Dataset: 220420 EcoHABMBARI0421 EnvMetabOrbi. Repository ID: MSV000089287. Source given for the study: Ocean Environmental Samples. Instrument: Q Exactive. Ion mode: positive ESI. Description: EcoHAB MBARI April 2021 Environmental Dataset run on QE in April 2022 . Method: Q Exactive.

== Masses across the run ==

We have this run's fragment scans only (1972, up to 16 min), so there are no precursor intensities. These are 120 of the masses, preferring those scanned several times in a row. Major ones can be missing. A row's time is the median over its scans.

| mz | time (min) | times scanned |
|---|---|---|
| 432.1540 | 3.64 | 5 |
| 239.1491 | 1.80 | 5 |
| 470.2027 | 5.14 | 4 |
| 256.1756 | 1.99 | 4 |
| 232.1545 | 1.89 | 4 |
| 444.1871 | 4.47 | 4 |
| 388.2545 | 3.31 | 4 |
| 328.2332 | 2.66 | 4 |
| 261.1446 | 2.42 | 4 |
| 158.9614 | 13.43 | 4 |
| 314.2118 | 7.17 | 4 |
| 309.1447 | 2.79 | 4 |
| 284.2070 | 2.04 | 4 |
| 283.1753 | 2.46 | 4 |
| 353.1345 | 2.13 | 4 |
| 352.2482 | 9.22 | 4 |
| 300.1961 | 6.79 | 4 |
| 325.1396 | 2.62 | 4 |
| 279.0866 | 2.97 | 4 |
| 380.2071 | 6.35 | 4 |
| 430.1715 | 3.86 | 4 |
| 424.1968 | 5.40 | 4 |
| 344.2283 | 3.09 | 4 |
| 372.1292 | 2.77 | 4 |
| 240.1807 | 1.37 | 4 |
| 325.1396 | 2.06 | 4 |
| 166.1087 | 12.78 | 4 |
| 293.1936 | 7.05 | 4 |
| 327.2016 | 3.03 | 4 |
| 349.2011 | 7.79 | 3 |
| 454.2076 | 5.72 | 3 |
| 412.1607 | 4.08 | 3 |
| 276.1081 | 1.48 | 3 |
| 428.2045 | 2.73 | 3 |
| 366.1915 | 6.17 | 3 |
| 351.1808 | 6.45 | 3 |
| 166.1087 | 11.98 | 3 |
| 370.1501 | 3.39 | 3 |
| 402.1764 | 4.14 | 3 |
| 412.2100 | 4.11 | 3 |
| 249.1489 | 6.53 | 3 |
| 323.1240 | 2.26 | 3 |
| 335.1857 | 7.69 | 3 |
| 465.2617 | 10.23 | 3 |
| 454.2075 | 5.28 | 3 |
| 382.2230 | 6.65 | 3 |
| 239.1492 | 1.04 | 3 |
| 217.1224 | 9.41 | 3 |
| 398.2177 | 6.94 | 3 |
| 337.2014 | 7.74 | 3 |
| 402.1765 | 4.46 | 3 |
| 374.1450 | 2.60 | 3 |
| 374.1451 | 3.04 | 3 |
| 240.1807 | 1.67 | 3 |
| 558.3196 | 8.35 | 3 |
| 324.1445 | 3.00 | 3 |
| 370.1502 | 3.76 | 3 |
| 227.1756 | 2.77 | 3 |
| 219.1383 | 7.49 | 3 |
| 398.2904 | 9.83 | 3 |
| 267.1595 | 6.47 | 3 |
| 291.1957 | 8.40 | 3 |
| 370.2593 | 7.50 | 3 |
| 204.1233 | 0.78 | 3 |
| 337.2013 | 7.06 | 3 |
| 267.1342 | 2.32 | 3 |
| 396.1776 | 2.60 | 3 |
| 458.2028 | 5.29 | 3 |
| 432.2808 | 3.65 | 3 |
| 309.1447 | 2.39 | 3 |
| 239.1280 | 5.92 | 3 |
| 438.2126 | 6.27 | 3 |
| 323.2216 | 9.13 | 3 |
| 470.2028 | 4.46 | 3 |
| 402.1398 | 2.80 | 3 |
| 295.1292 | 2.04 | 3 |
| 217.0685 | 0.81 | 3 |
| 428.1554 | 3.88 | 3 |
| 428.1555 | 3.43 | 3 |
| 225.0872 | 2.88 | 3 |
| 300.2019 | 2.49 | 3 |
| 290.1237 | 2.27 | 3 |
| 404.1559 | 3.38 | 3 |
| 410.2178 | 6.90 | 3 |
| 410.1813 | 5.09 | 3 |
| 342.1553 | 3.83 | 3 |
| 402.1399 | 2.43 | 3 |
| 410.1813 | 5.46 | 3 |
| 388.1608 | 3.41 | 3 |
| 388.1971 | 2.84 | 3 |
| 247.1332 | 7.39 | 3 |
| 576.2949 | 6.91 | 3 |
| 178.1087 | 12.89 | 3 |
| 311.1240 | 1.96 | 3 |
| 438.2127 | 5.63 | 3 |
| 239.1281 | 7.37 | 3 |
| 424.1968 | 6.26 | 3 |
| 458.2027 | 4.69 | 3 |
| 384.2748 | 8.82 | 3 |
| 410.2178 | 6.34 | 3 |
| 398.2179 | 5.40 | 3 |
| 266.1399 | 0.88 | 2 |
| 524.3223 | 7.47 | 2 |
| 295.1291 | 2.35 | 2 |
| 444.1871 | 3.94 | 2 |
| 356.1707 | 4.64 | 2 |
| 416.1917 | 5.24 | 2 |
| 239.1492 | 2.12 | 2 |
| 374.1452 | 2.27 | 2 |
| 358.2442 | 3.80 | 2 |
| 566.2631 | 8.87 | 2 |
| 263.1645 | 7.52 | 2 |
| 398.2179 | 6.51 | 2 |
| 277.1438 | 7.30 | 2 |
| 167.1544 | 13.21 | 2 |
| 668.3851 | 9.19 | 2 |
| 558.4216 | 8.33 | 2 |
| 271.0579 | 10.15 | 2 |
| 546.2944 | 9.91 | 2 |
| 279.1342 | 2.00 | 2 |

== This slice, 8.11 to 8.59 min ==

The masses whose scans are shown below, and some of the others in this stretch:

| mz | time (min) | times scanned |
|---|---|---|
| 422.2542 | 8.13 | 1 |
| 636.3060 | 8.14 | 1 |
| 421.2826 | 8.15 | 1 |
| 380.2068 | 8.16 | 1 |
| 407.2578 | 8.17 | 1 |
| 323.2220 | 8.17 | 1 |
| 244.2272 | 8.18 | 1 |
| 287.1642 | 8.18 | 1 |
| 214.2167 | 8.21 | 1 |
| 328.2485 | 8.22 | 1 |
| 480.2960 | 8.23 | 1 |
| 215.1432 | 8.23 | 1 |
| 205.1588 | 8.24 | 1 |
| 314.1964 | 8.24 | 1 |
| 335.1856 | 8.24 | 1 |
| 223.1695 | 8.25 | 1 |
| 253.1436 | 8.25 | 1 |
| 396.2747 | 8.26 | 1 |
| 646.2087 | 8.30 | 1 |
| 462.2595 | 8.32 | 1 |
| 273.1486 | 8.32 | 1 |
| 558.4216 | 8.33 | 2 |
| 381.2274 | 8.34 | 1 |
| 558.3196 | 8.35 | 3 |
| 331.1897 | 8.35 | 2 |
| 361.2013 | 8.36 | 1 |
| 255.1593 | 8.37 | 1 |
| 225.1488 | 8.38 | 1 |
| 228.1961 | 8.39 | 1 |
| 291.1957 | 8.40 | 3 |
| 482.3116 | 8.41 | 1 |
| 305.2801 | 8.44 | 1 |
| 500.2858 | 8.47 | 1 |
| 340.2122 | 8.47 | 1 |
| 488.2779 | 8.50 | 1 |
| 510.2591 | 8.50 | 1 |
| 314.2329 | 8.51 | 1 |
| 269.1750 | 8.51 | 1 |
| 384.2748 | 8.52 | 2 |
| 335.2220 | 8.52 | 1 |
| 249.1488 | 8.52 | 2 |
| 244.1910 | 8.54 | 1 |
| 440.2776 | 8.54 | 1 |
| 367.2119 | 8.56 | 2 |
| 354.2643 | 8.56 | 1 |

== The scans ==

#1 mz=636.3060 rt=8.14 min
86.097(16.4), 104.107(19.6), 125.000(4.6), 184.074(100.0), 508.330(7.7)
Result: By mass alone: 104.107 C5H14NO+, 86.097 C5H12N+. Often a marker: 104.107 (choline); isomers are possible. No confident formula. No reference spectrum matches.

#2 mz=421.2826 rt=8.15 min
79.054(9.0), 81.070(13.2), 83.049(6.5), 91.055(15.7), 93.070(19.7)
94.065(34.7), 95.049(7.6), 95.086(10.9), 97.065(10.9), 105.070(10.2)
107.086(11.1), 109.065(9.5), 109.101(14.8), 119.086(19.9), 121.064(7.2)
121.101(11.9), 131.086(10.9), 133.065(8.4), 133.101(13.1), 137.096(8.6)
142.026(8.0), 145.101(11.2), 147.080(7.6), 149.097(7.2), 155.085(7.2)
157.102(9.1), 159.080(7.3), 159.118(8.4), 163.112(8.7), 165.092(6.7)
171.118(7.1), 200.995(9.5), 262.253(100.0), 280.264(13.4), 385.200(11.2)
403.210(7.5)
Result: C20H42N2O5P+; most likely C20H41N2O5P as [M+H]+. No structure assigned. Class: Organic phosphoric acids and derivatives. A better scan would help confirm this.
Peaks:
- 280.264 = C18H34NO+ (loss of C2H8NO4P)
- 262.253 = C18H32N+
- 171.118 = C13H15+
- 165.092 = C10H13O2+
- 163.112 = C11H15O+
- 159.118 = C12H15+
- 159.080 = C11H11O+
- 155.085 = C12H11+
- 149.097 = C10H13O+
- 147.080 = C10H11O+
- 145.101 = C11H13+
- 142.026 = C2H9NO4P+
- 137.096 = C9H13O+
- 133.101 = C10H13+
- 133.065 = C9H9O+
- 131.086 = C10H11+
- 121.101 = C9H13+
- 121.064 = C8H9O+
- 119.086 = C9H11+
- 109.101 = C8H13+
- 109.065 = C7H9O+
- 107.086 = C8H11+
- 105.070 = C8H9+
- 97.065 = C6H9O+
- 95.086 = C7H11+
- 95.049 = C6H7O+
- 94.065 = C6H8N+
- 93.070 = C7H9+
- 91.055 = C7H7+
- 83.049 = C5H7O+
- 81.070 = C6H9+
- 79.054 = C6H7+
Candidates for C20H41N2O5P [M+H]+, with the chance of each:
- CCCCCCCCCC=CCCC=CC(O)C(N)COP(=O)(O)OCCN (in silico), p=0.14
- not listed, p=0.86

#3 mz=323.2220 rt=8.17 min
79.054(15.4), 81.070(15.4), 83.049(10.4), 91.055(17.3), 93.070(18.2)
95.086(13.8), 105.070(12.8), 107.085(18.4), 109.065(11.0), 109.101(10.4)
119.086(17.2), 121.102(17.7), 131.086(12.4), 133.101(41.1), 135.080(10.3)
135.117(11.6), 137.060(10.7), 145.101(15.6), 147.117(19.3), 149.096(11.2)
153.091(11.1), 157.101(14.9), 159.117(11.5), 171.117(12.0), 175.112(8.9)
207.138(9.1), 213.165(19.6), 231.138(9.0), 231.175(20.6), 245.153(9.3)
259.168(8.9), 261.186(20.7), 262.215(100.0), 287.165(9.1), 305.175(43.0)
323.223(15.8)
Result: Ion formula C19H31O4+; adduct and structure open.
Peaks:
- 323.223 = C19H31O4+ (precursor)
- 261.186 = C17H25O2+ (loss of C2H6O2)
- 245.153 = C16H21O2+
- 231.175 = C16H23O+ (loss of C3H8O3)
- 213.165 = C16H21+
- 207.138 = C13H19O2+ (loss of C6H12O2)
- 175.112 = C12H15O+ (loss of C7H16O3)
- 171.117 = C13H15+
- 159.117 = C12H15+ (loss of C7H16O4)
- 157.101 = C12H13+
- 153.091 = C9H13O2+ (loss of C10H18O2)
- 149.096 = C10H13O+ (loss of C9H18O3)
- 147.117 = C11H15+ (loss of C8H16O4)
- 145.101 = C11H13+ (loss of C8H18O4)
- 137.060 = C8H9O2+ (loss of C11H22O2)
- 135.117 = C10H15+ (loss of C9H16O4)
- 135.080 = C9H11O+ (loss of C10H20O3)
- 133.101 = C10H13+ (loss of C9H18O4)
- 131.086 = C10H11+ (loss of C9H20O4)
- 121.102 = C9H13+
- 119.086 = C9H11+
- 109.101 = C8H13+
- 109.065 = C7H9O+
- 107.085 = C8H11+
- 105.070 = C8H9+
- 95.086 = C7H11+
- 93.070 = C7H9+
- 91.055 = C7H7+
- 83.049 = C5H7O+
- 81.070 = C6H9+
- 79.054 = C6H7+

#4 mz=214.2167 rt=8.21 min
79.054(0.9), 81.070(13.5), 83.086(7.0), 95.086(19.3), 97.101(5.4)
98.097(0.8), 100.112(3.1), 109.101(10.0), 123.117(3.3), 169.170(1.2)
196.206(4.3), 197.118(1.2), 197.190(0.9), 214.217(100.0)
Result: C13H28NO+; most likely C13H27NO as [M+H]+. No structure assigned.
Peaks:
- 214.217 = C13H28NO+ (precursor)
- 197.190 = C13H25O+ (loss of NH3)
- 196.206 = C13H26N+ (loss of H2O)
- 109.101 = C8H13+
- 100.112 = C6H14N+ (loss of C7H14O)
- 98.097 = C6H12N+ (loss of C7H16O)
- 97.101 = C7H13+ (loss of C6H15NO)
- 95.086 = C7H11+
- 83.086 = C6H11+ (loss of C7H17NO)
- 81.070 = C6H9+
- 79.054 = C6H7+
Candidates for C13H27NO [M+H]+, with the chance of each:
- 2-aminotridec-4-en-1-ol, CCCCCCCCC=CCC(N)CO, p=0.23
- 13-aminotridecan-2-one, CC(=O)CCCCCCCCCCCN, p=0.13
- 11-(oxiran-2-yl)undecan-1-amine, NCCCCCCCCCCCC1CO1, p=0.08
- not listed, p=0.56

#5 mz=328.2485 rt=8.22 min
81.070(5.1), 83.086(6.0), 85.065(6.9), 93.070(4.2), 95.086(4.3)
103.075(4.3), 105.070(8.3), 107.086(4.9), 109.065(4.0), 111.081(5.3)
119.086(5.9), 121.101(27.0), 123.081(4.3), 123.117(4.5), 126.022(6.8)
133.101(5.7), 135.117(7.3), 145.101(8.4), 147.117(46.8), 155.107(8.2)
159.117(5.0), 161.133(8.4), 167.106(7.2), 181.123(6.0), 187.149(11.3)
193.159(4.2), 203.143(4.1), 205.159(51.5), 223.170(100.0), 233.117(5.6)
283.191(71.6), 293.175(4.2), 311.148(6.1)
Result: C18H34NO4+; most likely C18H30O4 as [M+NH4]+. No structure assigned.
Peaks:
- 283.191 = C16H27O4+ (loss of C2H7N)
- 223.170 = C14H23O2+ (loss of C4H11NO2)
- 193.159 = C13H21O+ (loss of C5H13NO3)
- 181.123 = C11H17O2+ (loss of C7H17NO2)
- 167.106 = C10H15O2+ (loss of C8H19NO2)
- 161.133 = C12H17+
- 159.117 = C12H15+
- 155.107 = C9H15O2+ (loss of C9H19NO2)
- 147.117 = C11H15+
- 145.101 = C11H13+
- 135.117 = C10H15+ (loss of C8H19NO4)
- 133.101 = C10H13+
- 123.117 = C9H15+
- 123.081 = C8H11O+
- 121.101 = C9H13+
- 119.086 = C9H11+
- 111.081 = C7H11O+
- 109.065 = C7H9O+
- 107.086 = C8H11+
- 105.070 = C8H9+
- 103.075 = C5H11O2+
- 95.086 = C7H11+
- 93.070 = C7H9+
- 85.065 = C5H9O+
- 83.086 = C6H11+
- 81.070 = C6H9+

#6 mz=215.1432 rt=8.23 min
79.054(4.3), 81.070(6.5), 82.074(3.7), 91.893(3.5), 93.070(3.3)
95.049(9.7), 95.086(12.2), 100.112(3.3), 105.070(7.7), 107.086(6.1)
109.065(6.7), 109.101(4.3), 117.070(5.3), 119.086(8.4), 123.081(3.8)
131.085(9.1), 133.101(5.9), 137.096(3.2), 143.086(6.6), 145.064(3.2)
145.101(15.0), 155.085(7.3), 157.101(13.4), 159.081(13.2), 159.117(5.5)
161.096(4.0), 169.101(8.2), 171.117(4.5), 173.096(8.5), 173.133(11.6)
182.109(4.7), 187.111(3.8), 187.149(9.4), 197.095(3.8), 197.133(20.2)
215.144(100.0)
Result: Ion formula C15H19O+; adduct and structure open.
Peaks:
- 215.144 = C15H19O+ (precursor)
- 197.133 = C15H17+ (loss of H2O)
- 187.149 = C14H19+ (loss of CO)
- 182.109 = C14H14+•
- 173.133 = C13H17+ (loss of C2H2O)
- 173.096 = C12H13O+ (loss of C3H6)
- 171.117 = C13H15+ (loss of C2H4O)
- 169.101 = C13H13+ (loss of C2H6O)
- 161.096 = C11H13O+ (loss of C4H6)
- 159.117 = C12H15+ (loss of C3H4O)
- 159.081 = C11H11O+ (loss of C4H8)
- 157.101 = C12H13+ (loss of C3H6O)
- 155.085 = C12H11+ (loss of C3H8O)
- 145.101 = C11H13+ (loss of C4H6O)
- 145.064 = C10H9O+ (loss of C5H10)
- 143.086 = C11H11+ (loss of C4H8O)
- 137.096 = C9H13O+ (loss of C6H6)
- 133.101 = C10H13+ (loss of C5H6O)
- 131.085 = C10H11+ (loss of C5H8O)
- 123.081 = C8H11O+ (loss of C7H8)
- 119.086 = C9H11+ (loss of C6H8O)
- 117.070 = C9H9+ (loss of C6H10O)
- 109.101 = C8H13+ (loss of C7H6O)
- 109.065 = C7H9O+ (loss of C8H10)
- 107.086 = C8H11+ (loss of C7H8O)
- 105.070 = C8H9+ (loss of C7H10O)
- 95.086 = C7H11+ (loss of C8H8O)
- 95.049 = C6H7O+ (loss of C9H12)
- 93.070 = C7H9+ (loss of C8H10O)
- 81.070 = C6H9+ (loss of C9H10O)
- 79.054 = C6H7+ (loss of C9H12O)

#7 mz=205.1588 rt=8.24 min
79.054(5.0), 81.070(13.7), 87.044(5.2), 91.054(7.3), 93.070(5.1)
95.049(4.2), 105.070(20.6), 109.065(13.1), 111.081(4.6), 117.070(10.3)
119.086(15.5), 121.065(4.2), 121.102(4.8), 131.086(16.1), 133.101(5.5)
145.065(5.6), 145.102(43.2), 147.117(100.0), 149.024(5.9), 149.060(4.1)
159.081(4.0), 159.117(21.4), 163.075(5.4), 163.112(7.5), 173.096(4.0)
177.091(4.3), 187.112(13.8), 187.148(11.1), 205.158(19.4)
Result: Ion formula C14H21O+; adduct and structure open.
Peaks:
- 205.158 = C14H21O+ (precursor)
- 187.148 = C14H19+ (loss of H2O)
- 163.112 = C11H15O+ (loss of C3H6)
- 159.117 = C12H15+ (loss of C2H6O)
- 147.117 = C11H15+ (loss of C3H6O)
- 145.102 = C11H13+ (loss of C3H8O)
- 133.101 = C10H13+ (loss of C4H8O)
- 131.086 = C10H11+ (loss of C4H10O)
- 121.102 = C9H13+ (loss of C5H8O)
- 121.065 = C8H9O+ (loss of C6H12)
- 119.086 = C9H11+ (loss of C5H10O)
- 117.070 = C9H9+ (loss of C5H12O)
- 111.081 = C7H11O+ (loss of C7H10)
- 109.065 = C7H9O+ (loss of C7H12)
- 105.070 = C8H9+ (loss of C6H12O)
- 95.049 = C6H7O+ (loss of C8H14)
- 93.070 = C7H9+ (loss of C7H12O)
- 91.054 = C7H7+ (loss of C7H14O)
- 81.070 = C6H9+ (loss of C8H12O)
- 79.054 = C6H7+ (loss of C8H14O)

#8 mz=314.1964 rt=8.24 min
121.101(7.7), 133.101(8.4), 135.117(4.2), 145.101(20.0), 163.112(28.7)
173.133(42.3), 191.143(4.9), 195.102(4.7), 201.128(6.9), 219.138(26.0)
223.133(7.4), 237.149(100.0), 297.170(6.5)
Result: Ion formula C16H28NO5+; adduct and structure open.
Peaks:
- 297.170 = C16H25O5+ (loss of NH3)
- 237.149 = C14H21O3+ (loss of C2H7NO2)
- 223.133 = C13H19O3+ (loss of C3H9NO2)
- 219.138 = C14H19O2+
- 201.128 = C14H17O+
- 195.102 = C11H15O3+ (loss of C5H13NO2)
- 191.143 = C13H19O+ (loss of C3H9NO4)
- 173.133 = C13H17+
- 163.112 = C11H15O+ (loss of C5H13NO4)
- 145.101 = C11H13+
- 135.117 = C10H15+ (loss of C6H13NO5)
- 133.101 = C10H13+ (loss of C6H15NO5)
- 121.101 = C9H13+ (loss of C7H15NO5)

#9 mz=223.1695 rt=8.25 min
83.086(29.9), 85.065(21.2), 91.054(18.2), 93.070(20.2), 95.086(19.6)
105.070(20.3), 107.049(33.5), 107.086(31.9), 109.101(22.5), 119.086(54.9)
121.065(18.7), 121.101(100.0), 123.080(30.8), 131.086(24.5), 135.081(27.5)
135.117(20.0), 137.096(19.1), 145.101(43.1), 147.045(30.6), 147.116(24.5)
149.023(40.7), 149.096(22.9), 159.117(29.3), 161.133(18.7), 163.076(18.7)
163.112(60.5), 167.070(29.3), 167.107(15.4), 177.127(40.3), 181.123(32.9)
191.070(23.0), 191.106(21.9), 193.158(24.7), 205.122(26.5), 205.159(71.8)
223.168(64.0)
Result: Losses from the precursor: H2O to 205.159, CH2O to 193.158, C3H6 to 181.123, C2H6O to 177.127. Formula candidates: C14H23O2+, score 0.94. Assuming C14H23O2+: peaks explained: 205.159 C14H21O+, 193.158 C13H21O+, 181.123 C11H17O2+, 177.127 C12H17O+, 167.107 C10H15O2+, 163.112 C11H15O+, 161.133 C12H17+, 159.117 C12H15+, 149.096 C10H13O+, 147.116 C11H15+, 145.101 C11H13+, 137.096 C9H13O+, 135.117 C10H15+, 135.081 C9H11O+, 123.080 C8H11O+, 121.101 C9H13+, 121.065 C8H9O+, 119.086 C9H11+, 109.101 C8H13+, 107.086 C8H11+, 107.049 C7H7O+, 105.070 C8H9+, 95.086 C7H11+, 93.070 C7H9+, 91.054 C7H7+, 85.065 C5H9O+, 83.086 C6H11+. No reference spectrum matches.

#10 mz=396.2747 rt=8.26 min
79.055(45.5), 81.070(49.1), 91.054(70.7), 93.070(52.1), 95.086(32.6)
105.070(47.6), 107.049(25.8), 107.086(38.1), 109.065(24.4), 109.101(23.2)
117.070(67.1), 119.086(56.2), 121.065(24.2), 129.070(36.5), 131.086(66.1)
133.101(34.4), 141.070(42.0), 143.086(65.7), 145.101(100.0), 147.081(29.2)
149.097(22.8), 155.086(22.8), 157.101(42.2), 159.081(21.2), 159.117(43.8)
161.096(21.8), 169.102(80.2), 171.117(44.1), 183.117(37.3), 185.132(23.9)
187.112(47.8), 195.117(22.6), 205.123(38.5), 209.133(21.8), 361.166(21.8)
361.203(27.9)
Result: Ion formula C22H38NO5+; adduct and structure open.
Peaks:
- 209.133 = C16H17+
- 205.123 = C13H17O2+ (loss of C9H21NO3)
- 195.117 = C15H15+
- 187.112 = C13H15O+
- 185.132 = C14H17+
- 183.117 = C14H15+
- 171.117 = C13H15+
- 169.102 = C13H13+
- 161.096 = C11H13O+
- 159.117 = C12H15+
- 159.081 = C11H11O+
- 157.101 = C12H13+
- 155.086 = C12H11+
- 149.097 = C10H13O+
- 147.081 = C10H11O+
- 145.101 = C11H13+
- 143.086 = C11H11+
- 141.070 = C11H9+
- 133.101 = C10H13+
- 131.086 = C10H11+
- 129.070 = C10H9+
- 121.065 = C8H9O+
- 119.086 = C9H11+
- 117.070 = C9H9+
- 109.101 = C8H13+
- 109.065 = C7H9O+
- 107.086 = C8H11+
- 107.049 = C7H7O+
- 105.070 = C8H9+
- 95.086 = C7H11+
- 93.070 = C7H9+
- 91.054 = C7H7+
- 81.070 = C6H9+
- 79.055 = C6H7+

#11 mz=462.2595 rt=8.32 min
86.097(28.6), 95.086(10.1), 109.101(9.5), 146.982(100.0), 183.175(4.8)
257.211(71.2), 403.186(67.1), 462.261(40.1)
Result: Tentatively the lipid LPC 12:0 (C20H42NO7P, [M+Na]+).
Peaks:
- 462.261 = C20H42NNaO7P+ (precursor)
- 403.186 = C17H33NaO7P+ (loss of C3H9N)
- 257.211 = C15H29O3+
- 183.175 = C12H23O+
- 146.982 = C2H5NaO4P+
- 109.101 = C8H13+
- 95.086 = C7H11+
- 86.097 = C5H12N+

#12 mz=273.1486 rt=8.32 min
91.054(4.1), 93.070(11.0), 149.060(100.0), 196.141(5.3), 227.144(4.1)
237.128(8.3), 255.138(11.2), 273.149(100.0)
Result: Ion formula C17H21O3+; adduct and structure open.
Peaks:
- 273.149 = C17H21O3+ (precursor)
- 255.138 = C17H19O2+ (loss of H2O)
- 237.128 = C17H17O+ (loss of 2 H2O)
- 227.144 = C16H19O+ (loss of CH2O2)
- 149.060 = C9H9O2+ (loss of C8H12O)
- 93.070 = C7H9+ (loss of C10H12O3)
- 91.054 = C7H7+ (loss of C10H14O3)

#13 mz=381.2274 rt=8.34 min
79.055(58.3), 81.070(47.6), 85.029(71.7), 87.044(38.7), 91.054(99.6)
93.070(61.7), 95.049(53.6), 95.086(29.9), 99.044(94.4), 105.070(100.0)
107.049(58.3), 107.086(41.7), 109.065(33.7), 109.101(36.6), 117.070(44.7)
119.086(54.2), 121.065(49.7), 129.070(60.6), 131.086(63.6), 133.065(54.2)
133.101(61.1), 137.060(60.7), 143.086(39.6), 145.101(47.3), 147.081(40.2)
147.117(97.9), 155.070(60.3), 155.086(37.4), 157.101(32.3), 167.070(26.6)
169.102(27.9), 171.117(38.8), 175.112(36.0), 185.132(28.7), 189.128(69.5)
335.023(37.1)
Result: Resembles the [M+H]+ spectrum of a known compound (CC1C2=CC(=O)OC2(O)CC2C1C(O)CC1C(C)(CO)CCCC21C, m/z 351.2166); the precursor differs by +CH2O. Likely C21H32O6, observed as [M+H]+. The scaffold is a hypothesis.
Peaks:
- 189.128 = C13H17O+ (loss of C8H16O5)
- 175.112 = C12H15O+
- 171.117 = C13H15+
- 169.102 = C13H13+
- 157.101 = C12H13+
- 155.086 = C12H11+
- 155.070 = C8H11O3+
- 147.117 = C11H15+
- 147.081 = C10H11O+
- 145.101 = C11H13+
- 143.086 = C11H11+
- 137.060 = C8H9O2+
- 133.101 = C10H13+
- 133.065 = C9H9O+
- 131.086 = C10H11+
- 129.070 = C10H9+
- 121.065 = C8H9O+
- 119.086 = C9H11+
- 117.070 = C9H9+
- 109.101 = C8H13+
- 109.065 = C7H9O+
- 107.086 = C8H11+
- 107.049 = C7H7O+
- 105.070 = C8H9+
- 95.086 = C7H11+
- 95.049 = C6H7O+
- 93.070 = C7H9+
- 91.054 = C7H7+
- 81.070 = C6H9+
- 79.055 = C6H7+

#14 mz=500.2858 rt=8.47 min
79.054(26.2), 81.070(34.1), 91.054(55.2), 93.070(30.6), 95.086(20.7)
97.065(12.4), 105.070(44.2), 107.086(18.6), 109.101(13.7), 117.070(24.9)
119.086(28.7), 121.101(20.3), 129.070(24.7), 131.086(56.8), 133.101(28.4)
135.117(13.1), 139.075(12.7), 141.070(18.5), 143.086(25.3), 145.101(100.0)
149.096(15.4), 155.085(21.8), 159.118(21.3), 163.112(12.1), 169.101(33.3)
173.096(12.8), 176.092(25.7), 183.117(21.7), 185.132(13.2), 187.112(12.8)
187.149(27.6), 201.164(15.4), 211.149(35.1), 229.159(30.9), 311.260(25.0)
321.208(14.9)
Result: Ion formula C25H42NO9+; adduct and structure open.
Peaks:
- 229.159 = C16H21O+
- 211.149 = C16H19+
- 201.164 = C15H21+
- 187.149 = C14H19+
- 187.112 = C13H15O+
- 185.132 = C14H17+
- 183.117 = C14H15+
- 176.092 = C7H14NO4+
- 173.096 = C12H13O+
- 169.101 = C13H13+
- 163.112 = C11H15O+
- 159.118 = C12H15+
- 155.085 = C12H11+
- 149.096 = C10H13O+
- 145.101 = C11H13+
- 143.086 = C11H11+
- 141.070 = C11H9+
- 139.075 = C8H11O2+
- 135.117 = C10H15+
- 133.101 = C10H13+
- 131.086 = C10H11+
- 129.070 = C10H9+
- 121.101 = C9H13+
- 119.086 = C9H11+
- 117.070 = C9H9+
- 109.101 = C8H13+
- 107.086 = C8H11+
- 105.070 = C8H9+
- 97.065 = C6H9O+
- 95.086 = C7H11+
- 93.070 = C7H9+
- 91.054 = C7H7+
- 81.070 = C6H9+
- 79.054 = C6H7+

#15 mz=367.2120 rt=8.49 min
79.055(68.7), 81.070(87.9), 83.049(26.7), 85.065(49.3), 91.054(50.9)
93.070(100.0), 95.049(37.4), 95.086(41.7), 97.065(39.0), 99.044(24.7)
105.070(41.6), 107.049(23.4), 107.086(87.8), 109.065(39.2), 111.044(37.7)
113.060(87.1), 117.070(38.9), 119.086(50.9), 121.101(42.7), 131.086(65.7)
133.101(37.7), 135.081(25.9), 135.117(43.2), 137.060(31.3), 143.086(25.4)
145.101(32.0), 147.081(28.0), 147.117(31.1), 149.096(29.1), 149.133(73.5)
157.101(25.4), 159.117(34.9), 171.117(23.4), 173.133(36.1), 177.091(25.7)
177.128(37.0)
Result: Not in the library, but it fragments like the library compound (CC1C2=CC(=O)OC2(O)CC2C1C(O)CC1C(C)(CO)CCCC21C) offset by +15.9949 = +O. That gives C20H30O6 ([M+H]+). Most simply an extra oxygen (hydroxylated or oxidized form), position undetermined. The formula is firmer than the structure.
Peaks:
- 177.128 = C12H17O+ (loss of C8H14O5)
- 177.091 = C11H13O2+ (loss of C9H18O4)
- 173.133 = C13H17+ (loss of C7H14O6)
- 171.117 = C13H15+ (loss of C7H16O6)
- 159.117 = C12H15+
- 157.101 = C12H13+
- 149.096 = C10H13O+
- 147.117 = C11H15+
- 147.081 = C10H11O+
- 145.101 = C11H13+
- 143.086 = C11H11+
- 137.060 = C8H9O2+
- 135.117 = C10H15+
- 135.081 = C9H11O+
- 133.101 = C10H13+
- 131.086 = C10H11+
- 121.101 = C9H13+
- 119.086 = C9H11+
- 117.070 = C9H9+
- 113.060 = C6H9O2+
- 111.044 = C6H7O2+
- 109.065 = C7H9O+
- 107.086 = C8H11+
- 107.049 = C7H7O+
- 105.070 = C8H9+
- 97.065 = C6H9O+
- 95.086 = C7H11+
- 95.049 = C6H7O+
- 93.070 = C7H9+
- 91.054 = C7H7+
- 85.065 = C5H9O+
- 83.049 = C5H7O+
- 81.070 = C6H9+
- 79.055 = C6H7+

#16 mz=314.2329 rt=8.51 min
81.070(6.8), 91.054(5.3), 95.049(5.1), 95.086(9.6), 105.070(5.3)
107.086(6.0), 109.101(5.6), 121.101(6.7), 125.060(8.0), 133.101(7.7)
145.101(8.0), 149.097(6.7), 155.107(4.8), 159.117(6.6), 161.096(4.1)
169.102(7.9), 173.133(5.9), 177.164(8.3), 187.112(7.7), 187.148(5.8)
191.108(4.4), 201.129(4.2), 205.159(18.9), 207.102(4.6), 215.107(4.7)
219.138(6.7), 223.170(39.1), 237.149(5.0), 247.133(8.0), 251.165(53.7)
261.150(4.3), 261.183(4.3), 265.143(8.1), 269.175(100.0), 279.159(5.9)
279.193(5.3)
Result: C17H32NO4+; most likely C17H28O4 as [M+NH4]+. No structure assigned.
Peaks:
- 269.175 = C15H25O4+ (loss of C2H7N)
- 251.165 = C15H23O3+
- 237.149 = C14H21O3+
- 223.170 = C14H23O2+ (loss of C3H9NO2)
- 219.138 = C14H19O2+
- 205.159 = C14H21O+
- 187.148 = C14H19+
- 177.164 = C13H21+ (loss of C4H11NO4)
- 169.102 = C13H13+
- 161.096 = C11H13O+
- 159.117 = C12H15+
- 155.107 = C9H15O2+ (loss of C8H17NO2)
- 149.097 = C10H13O+
- 145.101 = C11H13+
- 133.101 = C10H13+
- 125.060 = C7H9O2+ (loss of C10H23NO2)
- 121.101 = C9H13+ (loss of C8H19NO4)
- 109.101 = C8H13+
- 107.086 = C8H11+
- 105.070 = C8H9+
- 95.086 = C7H11+
- 95.049 = C6H7O+
- 91.054 = C7H7+
- 81.070 = C6H9+

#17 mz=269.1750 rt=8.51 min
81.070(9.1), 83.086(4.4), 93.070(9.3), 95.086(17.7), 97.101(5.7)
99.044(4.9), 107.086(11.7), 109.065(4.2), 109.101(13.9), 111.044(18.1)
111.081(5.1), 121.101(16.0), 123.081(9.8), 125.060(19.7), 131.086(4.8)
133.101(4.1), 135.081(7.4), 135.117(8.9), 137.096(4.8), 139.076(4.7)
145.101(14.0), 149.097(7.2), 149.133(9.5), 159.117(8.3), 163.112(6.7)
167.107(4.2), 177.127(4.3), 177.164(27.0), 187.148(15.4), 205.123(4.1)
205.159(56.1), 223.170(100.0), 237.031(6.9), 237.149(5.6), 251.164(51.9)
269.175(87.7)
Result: Ion formula C15H25O4+; adduct and structure open.
Peaks:
- 269.175 = C15H25O4+ (precursor)
- 251.164 = C15H23O3+ (loss of H2O)
- 237.149 = C14H21O3+ (loss of CH4O)
- 223.170 = C14H23O2+ (loss of CH2O2)
- 205.159 = C14H21O+ (loss of CH2O2 + H2O)
- 205.123 = C13H17O2+
- 187.148 = C14H19+
- 177.164 = C13H21+ (loss of C2H4O4)
- 177.127 = C12H17O+ (loss of C3H8O3)
- 167.107 = C10H15O2+ (loss of C5H10O2)
- 163.112 = C11H15O+ (loss of C4H10O3)
- 159.117 = C12H15+
- 149.133 = C11H17+ (loss of C4H8O4)
- 149.097 = C10H13O+ (loss of C5H12O3)
- 145.101 = C11H13+
- 139.076 = C8H11O2+ (loss of C7H14O2)
- 137.096 = C9H13O+ (loss of C6H12O3)
- 135.117 = C10H15+ (loss of C5H10O4)
- 135.081 = C9H11O+ (loss of C6H14O3)
- 133.101 = C10H13+ (loss of C5H12O4)
- 131.086 = C10H11+
- 125.060 = C7H9O2+ (loss of C8H16O2)
- 123.081 = C8H11O+ (loss of C7H14O3)
- 121.101 = C9H13+ (loss of C6H12O4)
- 111.081 = C7H11O+ (loss of C8H14O3)
- 111.044 = C6H7O2+ (loss of C9H18O2)
- 109.101 = C8H13+ (loss of C7H12O4)
- 109.065 = C7H9O+ (loss of C8H16O3)
- 107.086 = C8H11+ (loss of C7H14O4)
- 99.044 = C5H7O2+ (loss of C10H18O2)
- 97.101 = C7H13+ (loss of C8H12O4)
- 95.086 = C7H11+ (loss of C8H14O4)
- 93.070 = C7H9+ (loss of C8H16O4)
- 83.086 = C6H11+ (loss of C9H14O4)
- 81.070 = C6H9+ (loss of C9H16O4)

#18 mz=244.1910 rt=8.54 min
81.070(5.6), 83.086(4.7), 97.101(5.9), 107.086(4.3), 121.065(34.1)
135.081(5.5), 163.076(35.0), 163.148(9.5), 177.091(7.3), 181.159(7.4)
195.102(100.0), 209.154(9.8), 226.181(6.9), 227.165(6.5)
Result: Tentative composition C13H26NO3+. Some main peaks are unassigned, so the spectrum may be mixed.

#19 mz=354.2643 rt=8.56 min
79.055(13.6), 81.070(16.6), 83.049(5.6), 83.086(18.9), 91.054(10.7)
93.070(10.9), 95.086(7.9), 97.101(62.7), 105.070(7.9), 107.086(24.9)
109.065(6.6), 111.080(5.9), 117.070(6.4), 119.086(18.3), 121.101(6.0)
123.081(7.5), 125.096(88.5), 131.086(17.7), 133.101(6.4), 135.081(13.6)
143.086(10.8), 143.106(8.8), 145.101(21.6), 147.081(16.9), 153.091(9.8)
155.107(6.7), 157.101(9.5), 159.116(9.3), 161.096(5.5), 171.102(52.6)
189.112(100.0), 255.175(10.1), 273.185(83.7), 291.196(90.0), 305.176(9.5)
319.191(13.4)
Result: C20H36NO4+; most likely C20H32O4 as [M+NH4]+. No structure assigned.
Peaks:
- 291.196 = C18H27O3+
- 273.185 = C18H25O2+
- 255.175 = C18H23O+
- 189.112 = C9H17O4+ (loss of C11H19N)
- 171.102 = C9H15O3+ (loss of C11H21NO)
- 161.096 = C11H13O+
- 159.116 = C12H15+
- 157.101 = C12H13+
- 155.107 = C9H15O2+ (loss of C11H21NO2)
- 153.091 = C9H13O2+
- 147.081 = C10H11O+
- 145.101 = C11H13+
- 143.106 = C8H15O2+
- 143.086 = C11H11+
- 135.081 = C9H11O+
- 133.101 = C10H13+
- 131.086 = C10H11+
- 125.096 = C8H13O+
- 123.081 = C8H11O+
- 121.101 = C9H13+
- 119.086 = C9H11+
- 117.070 = C9H9+
- 111.080 = C7H11O+
- 109.065 = C7H9O+
- 107.086 = C8H11+
- 105.070 = C8H9+
- 97.101 = C7H13+
- 95.086 = C7H11+
- 93.070 = C7H9+
- 91.054 = C7H7+
- 83.086 = C6H11+
- 83.049 = C5H7O+
- 81.070 = C6H9+
- 79.055 = C6H7+

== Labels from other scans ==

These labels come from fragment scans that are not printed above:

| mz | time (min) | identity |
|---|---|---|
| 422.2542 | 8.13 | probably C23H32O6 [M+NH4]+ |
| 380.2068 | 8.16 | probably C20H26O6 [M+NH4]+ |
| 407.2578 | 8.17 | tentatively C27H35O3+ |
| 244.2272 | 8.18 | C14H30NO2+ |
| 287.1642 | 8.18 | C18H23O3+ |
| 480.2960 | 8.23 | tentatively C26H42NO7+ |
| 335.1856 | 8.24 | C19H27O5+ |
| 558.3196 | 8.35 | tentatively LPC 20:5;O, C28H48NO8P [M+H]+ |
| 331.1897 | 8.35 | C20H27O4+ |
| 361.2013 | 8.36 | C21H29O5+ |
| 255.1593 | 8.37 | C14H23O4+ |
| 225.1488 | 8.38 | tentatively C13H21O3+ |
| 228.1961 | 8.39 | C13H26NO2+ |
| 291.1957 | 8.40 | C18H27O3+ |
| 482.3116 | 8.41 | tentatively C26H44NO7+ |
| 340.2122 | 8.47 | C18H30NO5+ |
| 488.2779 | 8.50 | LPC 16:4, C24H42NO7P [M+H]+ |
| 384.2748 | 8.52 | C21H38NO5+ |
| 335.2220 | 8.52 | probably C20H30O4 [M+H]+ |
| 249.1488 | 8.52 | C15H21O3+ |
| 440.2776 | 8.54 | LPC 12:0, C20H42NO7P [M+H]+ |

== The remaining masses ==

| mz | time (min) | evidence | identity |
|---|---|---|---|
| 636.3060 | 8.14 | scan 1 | unknown |
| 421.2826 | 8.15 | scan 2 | probably C20H41N2O5P [M+H]+ |
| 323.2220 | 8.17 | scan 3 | C19H31O4+ |
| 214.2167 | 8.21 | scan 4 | probably C13H27NO [M+H]+ |
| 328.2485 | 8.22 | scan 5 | probably C18H30O4 [M+NH4]+ |
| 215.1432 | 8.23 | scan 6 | C15H19O+ |
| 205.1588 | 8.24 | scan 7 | C14H21O+ |
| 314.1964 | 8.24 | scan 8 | C16H28NO5+ |
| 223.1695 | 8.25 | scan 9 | unknown |
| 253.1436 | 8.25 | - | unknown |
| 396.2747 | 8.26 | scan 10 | C22H38NO5+ |
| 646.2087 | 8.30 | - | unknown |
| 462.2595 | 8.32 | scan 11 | tentatively LPC 12:0, C20H42NO7P [M+Na]+, often an added standard |
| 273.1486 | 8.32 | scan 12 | C17H21O3+ |
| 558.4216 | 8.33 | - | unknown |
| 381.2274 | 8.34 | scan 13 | probably C21H32O6 [M+H]+ |
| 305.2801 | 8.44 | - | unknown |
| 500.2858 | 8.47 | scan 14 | C25H42NO9+ |
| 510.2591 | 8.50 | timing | probably [M+Na]+ of the molecule that gives 488.2779 (LPC 16:4) |
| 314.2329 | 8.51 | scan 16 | probably C17H28O4 [M+NH4]+ |
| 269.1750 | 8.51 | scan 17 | C15H25O4+ |
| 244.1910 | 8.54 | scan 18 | tentatively C13H26NO3+ (the spectrum may be mixed) |
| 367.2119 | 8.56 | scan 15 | probably C20H30O6 [M+H]+ |
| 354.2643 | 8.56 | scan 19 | probably C20H32O4 [M+NH4]+ |

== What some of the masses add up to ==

- At 8.50 min, 2 masses probably come from one molecule, LPC 16:4 (C24H42NO7P): 488.2779 [M+H]+ and 510.2591 [M+Na]+.